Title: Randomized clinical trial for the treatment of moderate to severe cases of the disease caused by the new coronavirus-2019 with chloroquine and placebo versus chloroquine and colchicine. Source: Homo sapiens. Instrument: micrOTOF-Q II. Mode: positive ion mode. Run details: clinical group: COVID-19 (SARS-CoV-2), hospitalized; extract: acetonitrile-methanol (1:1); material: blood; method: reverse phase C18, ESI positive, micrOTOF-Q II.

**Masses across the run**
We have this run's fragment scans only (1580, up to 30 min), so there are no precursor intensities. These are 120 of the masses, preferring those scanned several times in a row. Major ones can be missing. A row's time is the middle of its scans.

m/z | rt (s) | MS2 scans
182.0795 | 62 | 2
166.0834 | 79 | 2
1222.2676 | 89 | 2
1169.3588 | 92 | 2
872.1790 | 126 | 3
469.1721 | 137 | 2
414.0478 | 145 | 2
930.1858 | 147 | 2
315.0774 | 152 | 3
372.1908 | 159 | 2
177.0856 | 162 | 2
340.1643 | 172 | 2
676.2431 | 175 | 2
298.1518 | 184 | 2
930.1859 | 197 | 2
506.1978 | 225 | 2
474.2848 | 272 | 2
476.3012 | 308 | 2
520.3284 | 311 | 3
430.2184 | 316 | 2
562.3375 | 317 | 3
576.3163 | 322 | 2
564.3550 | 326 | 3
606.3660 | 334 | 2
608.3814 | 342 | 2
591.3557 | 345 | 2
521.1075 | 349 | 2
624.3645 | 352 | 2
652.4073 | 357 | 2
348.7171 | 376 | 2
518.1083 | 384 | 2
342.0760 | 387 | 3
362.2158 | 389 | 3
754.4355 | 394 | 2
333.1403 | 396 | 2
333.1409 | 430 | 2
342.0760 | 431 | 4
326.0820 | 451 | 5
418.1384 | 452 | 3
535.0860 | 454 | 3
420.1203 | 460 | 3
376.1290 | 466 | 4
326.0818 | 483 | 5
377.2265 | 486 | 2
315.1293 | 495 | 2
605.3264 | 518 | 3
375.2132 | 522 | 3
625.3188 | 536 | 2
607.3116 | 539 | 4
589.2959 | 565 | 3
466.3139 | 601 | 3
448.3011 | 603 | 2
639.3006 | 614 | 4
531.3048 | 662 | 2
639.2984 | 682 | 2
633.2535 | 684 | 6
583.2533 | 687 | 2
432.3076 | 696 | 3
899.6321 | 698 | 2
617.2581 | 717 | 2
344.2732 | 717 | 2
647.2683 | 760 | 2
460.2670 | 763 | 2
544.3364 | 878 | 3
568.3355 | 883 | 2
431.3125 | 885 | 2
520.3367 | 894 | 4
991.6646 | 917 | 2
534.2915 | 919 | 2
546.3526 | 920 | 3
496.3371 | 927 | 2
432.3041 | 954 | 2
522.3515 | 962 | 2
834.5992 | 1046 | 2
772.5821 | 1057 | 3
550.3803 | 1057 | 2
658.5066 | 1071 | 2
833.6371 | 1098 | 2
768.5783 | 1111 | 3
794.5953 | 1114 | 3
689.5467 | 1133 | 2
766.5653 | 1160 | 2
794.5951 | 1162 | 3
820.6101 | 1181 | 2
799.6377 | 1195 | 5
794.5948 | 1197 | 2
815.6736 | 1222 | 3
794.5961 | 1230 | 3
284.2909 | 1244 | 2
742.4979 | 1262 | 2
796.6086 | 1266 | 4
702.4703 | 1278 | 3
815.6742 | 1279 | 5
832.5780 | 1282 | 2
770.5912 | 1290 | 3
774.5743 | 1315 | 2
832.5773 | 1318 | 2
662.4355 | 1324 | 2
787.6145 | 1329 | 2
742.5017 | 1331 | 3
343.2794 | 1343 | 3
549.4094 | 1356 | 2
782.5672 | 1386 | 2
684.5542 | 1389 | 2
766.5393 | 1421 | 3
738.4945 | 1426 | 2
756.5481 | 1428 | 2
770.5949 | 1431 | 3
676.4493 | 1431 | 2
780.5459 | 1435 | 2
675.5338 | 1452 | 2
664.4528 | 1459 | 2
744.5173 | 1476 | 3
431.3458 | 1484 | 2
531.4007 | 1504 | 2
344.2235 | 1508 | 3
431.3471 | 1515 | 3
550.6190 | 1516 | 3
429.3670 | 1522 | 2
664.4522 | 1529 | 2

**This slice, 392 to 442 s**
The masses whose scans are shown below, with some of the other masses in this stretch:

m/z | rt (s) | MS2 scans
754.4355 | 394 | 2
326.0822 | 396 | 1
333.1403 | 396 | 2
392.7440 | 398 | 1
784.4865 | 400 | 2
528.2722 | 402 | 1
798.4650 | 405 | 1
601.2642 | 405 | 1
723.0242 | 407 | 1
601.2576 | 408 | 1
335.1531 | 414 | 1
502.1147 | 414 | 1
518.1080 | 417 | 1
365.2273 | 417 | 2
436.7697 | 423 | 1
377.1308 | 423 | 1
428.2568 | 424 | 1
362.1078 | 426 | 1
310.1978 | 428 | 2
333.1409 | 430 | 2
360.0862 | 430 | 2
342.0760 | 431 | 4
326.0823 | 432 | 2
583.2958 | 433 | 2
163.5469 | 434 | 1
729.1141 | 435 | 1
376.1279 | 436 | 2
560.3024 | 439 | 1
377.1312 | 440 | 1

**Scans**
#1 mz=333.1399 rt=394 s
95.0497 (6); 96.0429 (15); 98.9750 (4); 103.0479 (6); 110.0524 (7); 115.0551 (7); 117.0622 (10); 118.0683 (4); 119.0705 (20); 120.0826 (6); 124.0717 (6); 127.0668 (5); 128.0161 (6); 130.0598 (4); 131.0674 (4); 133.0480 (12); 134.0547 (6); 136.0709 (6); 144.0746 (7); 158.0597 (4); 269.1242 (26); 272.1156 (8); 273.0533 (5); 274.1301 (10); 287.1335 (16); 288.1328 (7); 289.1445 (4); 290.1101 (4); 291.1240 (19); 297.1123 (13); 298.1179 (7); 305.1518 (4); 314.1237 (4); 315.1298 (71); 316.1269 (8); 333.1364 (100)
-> Mass differences fit H2O to 315.1298, CH2O2 to 287.1335, CH2O2 + H2O to 269.1242. Small ions: 144.0746 C5H10N3O2+. Ranked ion formulas (unconfirmed): C12H21N4O7+ 0.28.

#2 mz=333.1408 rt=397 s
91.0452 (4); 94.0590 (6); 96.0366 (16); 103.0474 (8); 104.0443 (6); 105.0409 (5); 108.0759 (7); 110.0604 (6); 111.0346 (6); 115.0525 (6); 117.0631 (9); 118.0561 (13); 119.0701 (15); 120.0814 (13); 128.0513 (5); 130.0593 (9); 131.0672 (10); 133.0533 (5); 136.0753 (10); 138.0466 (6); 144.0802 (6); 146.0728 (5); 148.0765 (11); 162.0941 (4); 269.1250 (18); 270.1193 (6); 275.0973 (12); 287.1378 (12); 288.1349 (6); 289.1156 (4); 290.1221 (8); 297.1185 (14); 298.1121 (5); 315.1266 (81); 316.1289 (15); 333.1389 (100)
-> Mass differences fit 2 H2O to 297.1185, CH2O2 to 287.1378, CH2O2 + H2O to 269.1250.

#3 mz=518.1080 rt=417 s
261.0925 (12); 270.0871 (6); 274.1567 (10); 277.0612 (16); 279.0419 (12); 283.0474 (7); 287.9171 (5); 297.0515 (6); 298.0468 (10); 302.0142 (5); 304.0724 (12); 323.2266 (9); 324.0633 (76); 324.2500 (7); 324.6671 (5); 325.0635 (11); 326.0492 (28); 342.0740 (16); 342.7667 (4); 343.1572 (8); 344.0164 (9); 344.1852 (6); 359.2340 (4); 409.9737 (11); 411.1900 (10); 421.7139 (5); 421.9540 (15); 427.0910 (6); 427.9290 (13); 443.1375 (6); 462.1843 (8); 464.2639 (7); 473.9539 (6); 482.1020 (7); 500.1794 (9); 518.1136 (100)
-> Ion formula probably C24H22ClFN3O7+. Estimated probability 0.58.
Peak formulas, by exact mass:
518.1136: precursor
343.1572: C23H20FN2+
326.0492: C17H10ClFN3O+
Chance of each structure for C24H21ClFN3O7 [M+H]+:
1-hydroxymidazolam beta-glucuronide, O=C(O)C1OC(OCc2ncc3n2-c2ccc(Cl)cc2C(c2ccccc2F)=NC3)C(O)C(O)C1O 0.44
none of these 0.56

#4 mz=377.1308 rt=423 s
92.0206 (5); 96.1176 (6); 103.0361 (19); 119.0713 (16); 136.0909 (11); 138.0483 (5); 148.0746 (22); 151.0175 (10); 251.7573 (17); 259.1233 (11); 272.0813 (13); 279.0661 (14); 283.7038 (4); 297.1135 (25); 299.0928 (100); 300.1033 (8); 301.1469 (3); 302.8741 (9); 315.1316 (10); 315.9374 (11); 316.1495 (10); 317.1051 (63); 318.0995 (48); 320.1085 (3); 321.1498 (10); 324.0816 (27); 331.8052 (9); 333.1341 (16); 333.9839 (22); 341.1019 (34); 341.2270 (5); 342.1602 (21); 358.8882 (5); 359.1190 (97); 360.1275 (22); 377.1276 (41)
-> Mass differences fit H2O to 359.1190. Ranked ion formulas (unconfirmed): C19H19F2N2O4+ 0.29.

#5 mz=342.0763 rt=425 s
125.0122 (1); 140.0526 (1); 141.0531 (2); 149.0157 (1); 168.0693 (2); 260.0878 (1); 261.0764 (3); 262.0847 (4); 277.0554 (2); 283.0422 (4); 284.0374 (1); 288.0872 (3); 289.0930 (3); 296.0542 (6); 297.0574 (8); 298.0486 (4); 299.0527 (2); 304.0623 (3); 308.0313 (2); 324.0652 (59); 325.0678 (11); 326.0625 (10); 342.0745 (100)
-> Mass differences fit H2O to 324.0652, CH3NO to 297.0574.

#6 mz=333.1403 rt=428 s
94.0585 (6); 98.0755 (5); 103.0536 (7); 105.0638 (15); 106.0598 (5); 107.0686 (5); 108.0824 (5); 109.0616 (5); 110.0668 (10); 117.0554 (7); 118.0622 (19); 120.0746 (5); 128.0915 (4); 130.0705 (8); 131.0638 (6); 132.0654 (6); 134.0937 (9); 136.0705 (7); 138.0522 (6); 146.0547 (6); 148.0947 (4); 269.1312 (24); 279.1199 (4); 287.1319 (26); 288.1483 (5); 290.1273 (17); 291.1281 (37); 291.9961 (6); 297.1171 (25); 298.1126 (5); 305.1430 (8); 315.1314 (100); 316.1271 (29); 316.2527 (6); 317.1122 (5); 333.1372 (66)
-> Mass differences fit H2O to 315.1314, 2 H2O to 297.1171, C2H2O to 291.1281. Ranked ion formulas (unconfirmed): C12H21N4O7+ 0.14.

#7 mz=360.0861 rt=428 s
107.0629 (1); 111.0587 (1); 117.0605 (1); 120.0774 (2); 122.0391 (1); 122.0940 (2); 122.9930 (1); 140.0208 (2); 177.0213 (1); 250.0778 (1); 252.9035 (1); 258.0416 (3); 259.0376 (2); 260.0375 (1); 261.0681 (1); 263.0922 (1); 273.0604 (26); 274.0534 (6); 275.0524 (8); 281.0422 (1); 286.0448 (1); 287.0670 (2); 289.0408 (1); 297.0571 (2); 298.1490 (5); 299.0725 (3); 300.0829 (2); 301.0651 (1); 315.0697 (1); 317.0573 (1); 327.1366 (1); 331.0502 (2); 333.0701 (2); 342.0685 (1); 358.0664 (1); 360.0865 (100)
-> Ion formula probably C18H16ClFN3O2+. Another ion of the same compound would help confirm this. Estimated probability 0.53.
Peak formulas, by exact mass:
360.0865: precursor
299.0725: C17H13ClFN2+ loss of CH3NO2
297.0571: C17H11ClFN2+ loss of CH5NO2
289.0408: C16H11ClFO2+ loss of C2H5N3
274.0534: C14H10ClFN3+ loss of C4H6O2
273.0604: C15H11ClFN2+ loss of C3H5NO2
120.0774: C3H10N3O2+

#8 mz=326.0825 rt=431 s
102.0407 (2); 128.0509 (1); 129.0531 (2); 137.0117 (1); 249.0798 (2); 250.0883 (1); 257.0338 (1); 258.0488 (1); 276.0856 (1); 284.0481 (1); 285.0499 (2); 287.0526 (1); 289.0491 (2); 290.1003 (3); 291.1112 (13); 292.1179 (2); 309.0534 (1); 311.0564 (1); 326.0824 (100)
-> Composition C18H14ClFN3+; not identified further. A better scan would help confirm this.

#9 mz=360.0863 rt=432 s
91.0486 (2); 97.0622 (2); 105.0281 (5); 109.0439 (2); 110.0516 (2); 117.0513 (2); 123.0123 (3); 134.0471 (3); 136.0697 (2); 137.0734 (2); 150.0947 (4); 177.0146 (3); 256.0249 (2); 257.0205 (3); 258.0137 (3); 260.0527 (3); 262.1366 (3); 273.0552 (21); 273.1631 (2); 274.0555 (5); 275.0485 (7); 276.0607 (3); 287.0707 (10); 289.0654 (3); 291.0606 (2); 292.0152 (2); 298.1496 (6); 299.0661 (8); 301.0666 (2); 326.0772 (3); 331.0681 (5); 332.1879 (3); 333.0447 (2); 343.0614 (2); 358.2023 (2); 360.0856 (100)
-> Mass differences fit NH3 to 343.0614. Ranked ion formulas (unconfirmed): C13H18N3O7S+ 0.19.

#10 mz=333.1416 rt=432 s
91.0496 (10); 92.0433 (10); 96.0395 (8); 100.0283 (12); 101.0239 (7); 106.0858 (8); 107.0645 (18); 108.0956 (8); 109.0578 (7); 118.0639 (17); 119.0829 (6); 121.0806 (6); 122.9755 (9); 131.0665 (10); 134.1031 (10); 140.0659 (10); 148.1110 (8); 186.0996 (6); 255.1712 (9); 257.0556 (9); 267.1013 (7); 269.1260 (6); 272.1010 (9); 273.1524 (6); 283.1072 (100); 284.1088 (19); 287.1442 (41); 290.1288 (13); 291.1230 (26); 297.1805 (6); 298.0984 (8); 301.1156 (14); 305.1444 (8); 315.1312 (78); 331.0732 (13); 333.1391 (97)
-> Mass differences fit H2O to 315.1312, CH4O to 301.1156. Small ions: 106.0858 C4H12NO2+.

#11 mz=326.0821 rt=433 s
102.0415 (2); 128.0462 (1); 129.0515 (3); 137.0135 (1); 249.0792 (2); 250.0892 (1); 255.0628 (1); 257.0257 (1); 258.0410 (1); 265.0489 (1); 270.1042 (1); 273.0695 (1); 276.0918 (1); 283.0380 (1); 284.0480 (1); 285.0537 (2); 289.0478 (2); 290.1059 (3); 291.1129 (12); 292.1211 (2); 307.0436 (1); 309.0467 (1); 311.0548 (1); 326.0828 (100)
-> [M+H]+ of C18H13ClFN3; best candidate, uncertain: Midazolam, Cc1ncc2n1-c1ccc(Cl)cc1C(c1ccccc1F)=NC2. Estimated probability 0.62.
Peak formulas, by exact mass:
326.0828: precursor
290.1059: C18H13FN3+ loss of HCl
276.0918: C17H11FN3+ loss of CH3Cl
257.0257: C14H7ClFN2+ loss of C4H7N
249.0792: C16H10FN2+ loss of C2H4ClN
137.0135: C8H6Cl+
Chance of each structure for C18H13ClFN3 [M+H]+:
Midazolam, Cc1ncc2n1-c1ccc(Cl)cc1C(c1ccccc1F)=NC2 0.62
Cc1cc2n(n1)-c1ccc(Cl)cc1C(c1ccccc1F)=NC2 (in silico) 0.04
none of these 0.34

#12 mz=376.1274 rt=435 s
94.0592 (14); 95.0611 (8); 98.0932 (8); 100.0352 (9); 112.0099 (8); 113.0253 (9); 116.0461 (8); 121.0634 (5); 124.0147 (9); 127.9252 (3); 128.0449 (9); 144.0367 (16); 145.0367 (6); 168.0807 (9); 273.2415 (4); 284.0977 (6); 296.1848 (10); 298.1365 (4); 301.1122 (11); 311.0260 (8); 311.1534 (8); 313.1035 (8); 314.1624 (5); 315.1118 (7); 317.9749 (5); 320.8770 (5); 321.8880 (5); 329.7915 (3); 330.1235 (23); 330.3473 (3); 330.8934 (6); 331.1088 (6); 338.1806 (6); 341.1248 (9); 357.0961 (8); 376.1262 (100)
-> Mass differences fit CH3NO to 331.1088, CH2O2 to 330.1235. Small ions: 95.0611 C5H7N2+.

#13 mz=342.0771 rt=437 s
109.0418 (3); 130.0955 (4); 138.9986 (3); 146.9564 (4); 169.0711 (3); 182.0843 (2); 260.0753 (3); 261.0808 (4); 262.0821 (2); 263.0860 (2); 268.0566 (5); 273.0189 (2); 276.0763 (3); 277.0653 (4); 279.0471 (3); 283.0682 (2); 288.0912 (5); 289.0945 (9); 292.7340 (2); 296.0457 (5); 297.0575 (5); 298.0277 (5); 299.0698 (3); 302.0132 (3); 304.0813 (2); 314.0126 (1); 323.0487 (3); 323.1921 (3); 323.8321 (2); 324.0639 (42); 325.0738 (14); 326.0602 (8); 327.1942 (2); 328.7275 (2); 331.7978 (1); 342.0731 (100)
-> Mass differences fit CH3NO to 297.0575. Small ions: 130.0955 C5H12N3O+. Ranked ion formulas (unconfirmed): C13H17ClN5O2S+ 0.09.

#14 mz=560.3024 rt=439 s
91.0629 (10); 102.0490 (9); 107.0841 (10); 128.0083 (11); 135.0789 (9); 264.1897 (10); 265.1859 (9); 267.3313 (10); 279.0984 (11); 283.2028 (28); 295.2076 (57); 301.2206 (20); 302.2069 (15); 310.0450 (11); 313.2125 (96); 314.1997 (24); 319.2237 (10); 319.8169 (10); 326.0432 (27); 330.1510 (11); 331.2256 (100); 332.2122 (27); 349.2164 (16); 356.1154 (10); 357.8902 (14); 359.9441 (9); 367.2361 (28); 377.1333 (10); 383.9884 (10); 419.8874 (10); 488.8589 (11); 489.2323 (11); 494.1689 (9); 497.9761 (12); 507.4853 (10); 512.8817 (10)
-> Ion formula probably C27H46NO11+. A better scan would help confirm this. Estimated probability 0.69.
Peak formulas, by exact mass:
489.2323: C23H37O11+ loss of C4H9N
356.1154: C12H22NO11+
349.2164: C24H29O2+
331.2256: C21H31O3+
319.2237: C20H31O3+
283.2028: C20H27O+
279.0984: C18H15O3+
135.0789: C9H11O+
107.0841: C8H11+

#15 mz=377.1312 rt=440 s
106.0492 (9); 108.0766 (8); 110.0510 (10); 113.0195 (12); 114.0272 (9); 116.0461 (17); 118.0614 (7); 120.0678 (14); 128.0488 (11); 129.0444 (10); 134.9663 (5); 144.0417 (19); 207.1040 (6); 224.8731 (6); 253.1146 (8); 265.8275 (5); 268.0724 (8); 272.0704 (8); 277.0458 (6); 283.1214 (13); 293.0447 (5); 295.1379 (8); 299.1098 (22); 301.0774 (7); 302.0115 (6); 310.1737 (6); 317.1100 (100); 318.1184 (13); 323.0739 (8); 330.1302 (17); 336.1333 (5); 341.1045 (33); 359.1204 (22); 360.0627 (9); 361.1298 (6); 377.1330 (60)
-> Mass differences fit H2O to 359.1204, C2H4O2 to 317.1100. Small ions: 106.0492 C3H8NO3+. Ranked ion formulas (unconfirmed): C19H19F2N2O4+ 0.27.

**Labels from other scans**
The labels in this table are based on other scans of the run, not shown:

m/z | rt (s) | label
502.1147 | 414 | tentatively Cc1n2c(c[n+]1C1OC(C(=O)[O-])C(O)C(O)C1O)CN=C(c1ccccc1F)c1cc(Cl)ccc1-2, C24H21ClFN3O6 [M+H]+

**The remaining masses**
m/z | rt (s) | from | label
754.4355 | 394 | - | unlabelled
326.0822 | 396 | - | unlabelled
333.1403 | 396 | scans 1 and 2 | unlabelled
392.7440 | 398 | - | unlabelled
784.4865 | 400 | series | probably an ethoxylated polymer, one of a series 44.026 Da apart in neutral mass
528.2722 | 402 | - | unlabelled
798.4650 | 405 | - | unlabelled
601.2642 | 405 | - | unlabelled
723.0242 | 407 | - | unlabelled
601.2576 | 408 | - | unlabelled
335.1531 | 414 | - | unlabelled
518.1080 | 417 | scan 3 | tentatively C24H22ClFN3O7+
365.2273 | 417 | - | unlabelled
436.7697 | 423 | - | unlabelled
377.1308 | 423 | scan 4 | unlabelled
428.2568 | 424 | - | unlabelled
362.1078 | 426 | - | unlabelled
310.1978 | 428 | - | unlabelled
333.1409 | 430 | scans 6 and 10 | unlabelled
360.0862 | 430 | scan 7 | tentatively C18H16ClFN3O2+
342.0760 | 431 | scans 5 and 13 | unlabelled
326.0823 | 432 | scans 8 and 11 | tentatively Midazolam, C18H13ClFN3 [M+H]+
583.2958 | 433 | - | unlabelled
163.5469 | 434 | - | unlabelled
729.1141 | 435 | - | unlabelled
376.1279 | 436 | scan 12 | unlabelled
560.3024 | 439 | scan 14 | tentatively C27H46NO11+
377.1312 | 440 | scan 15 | unlabelled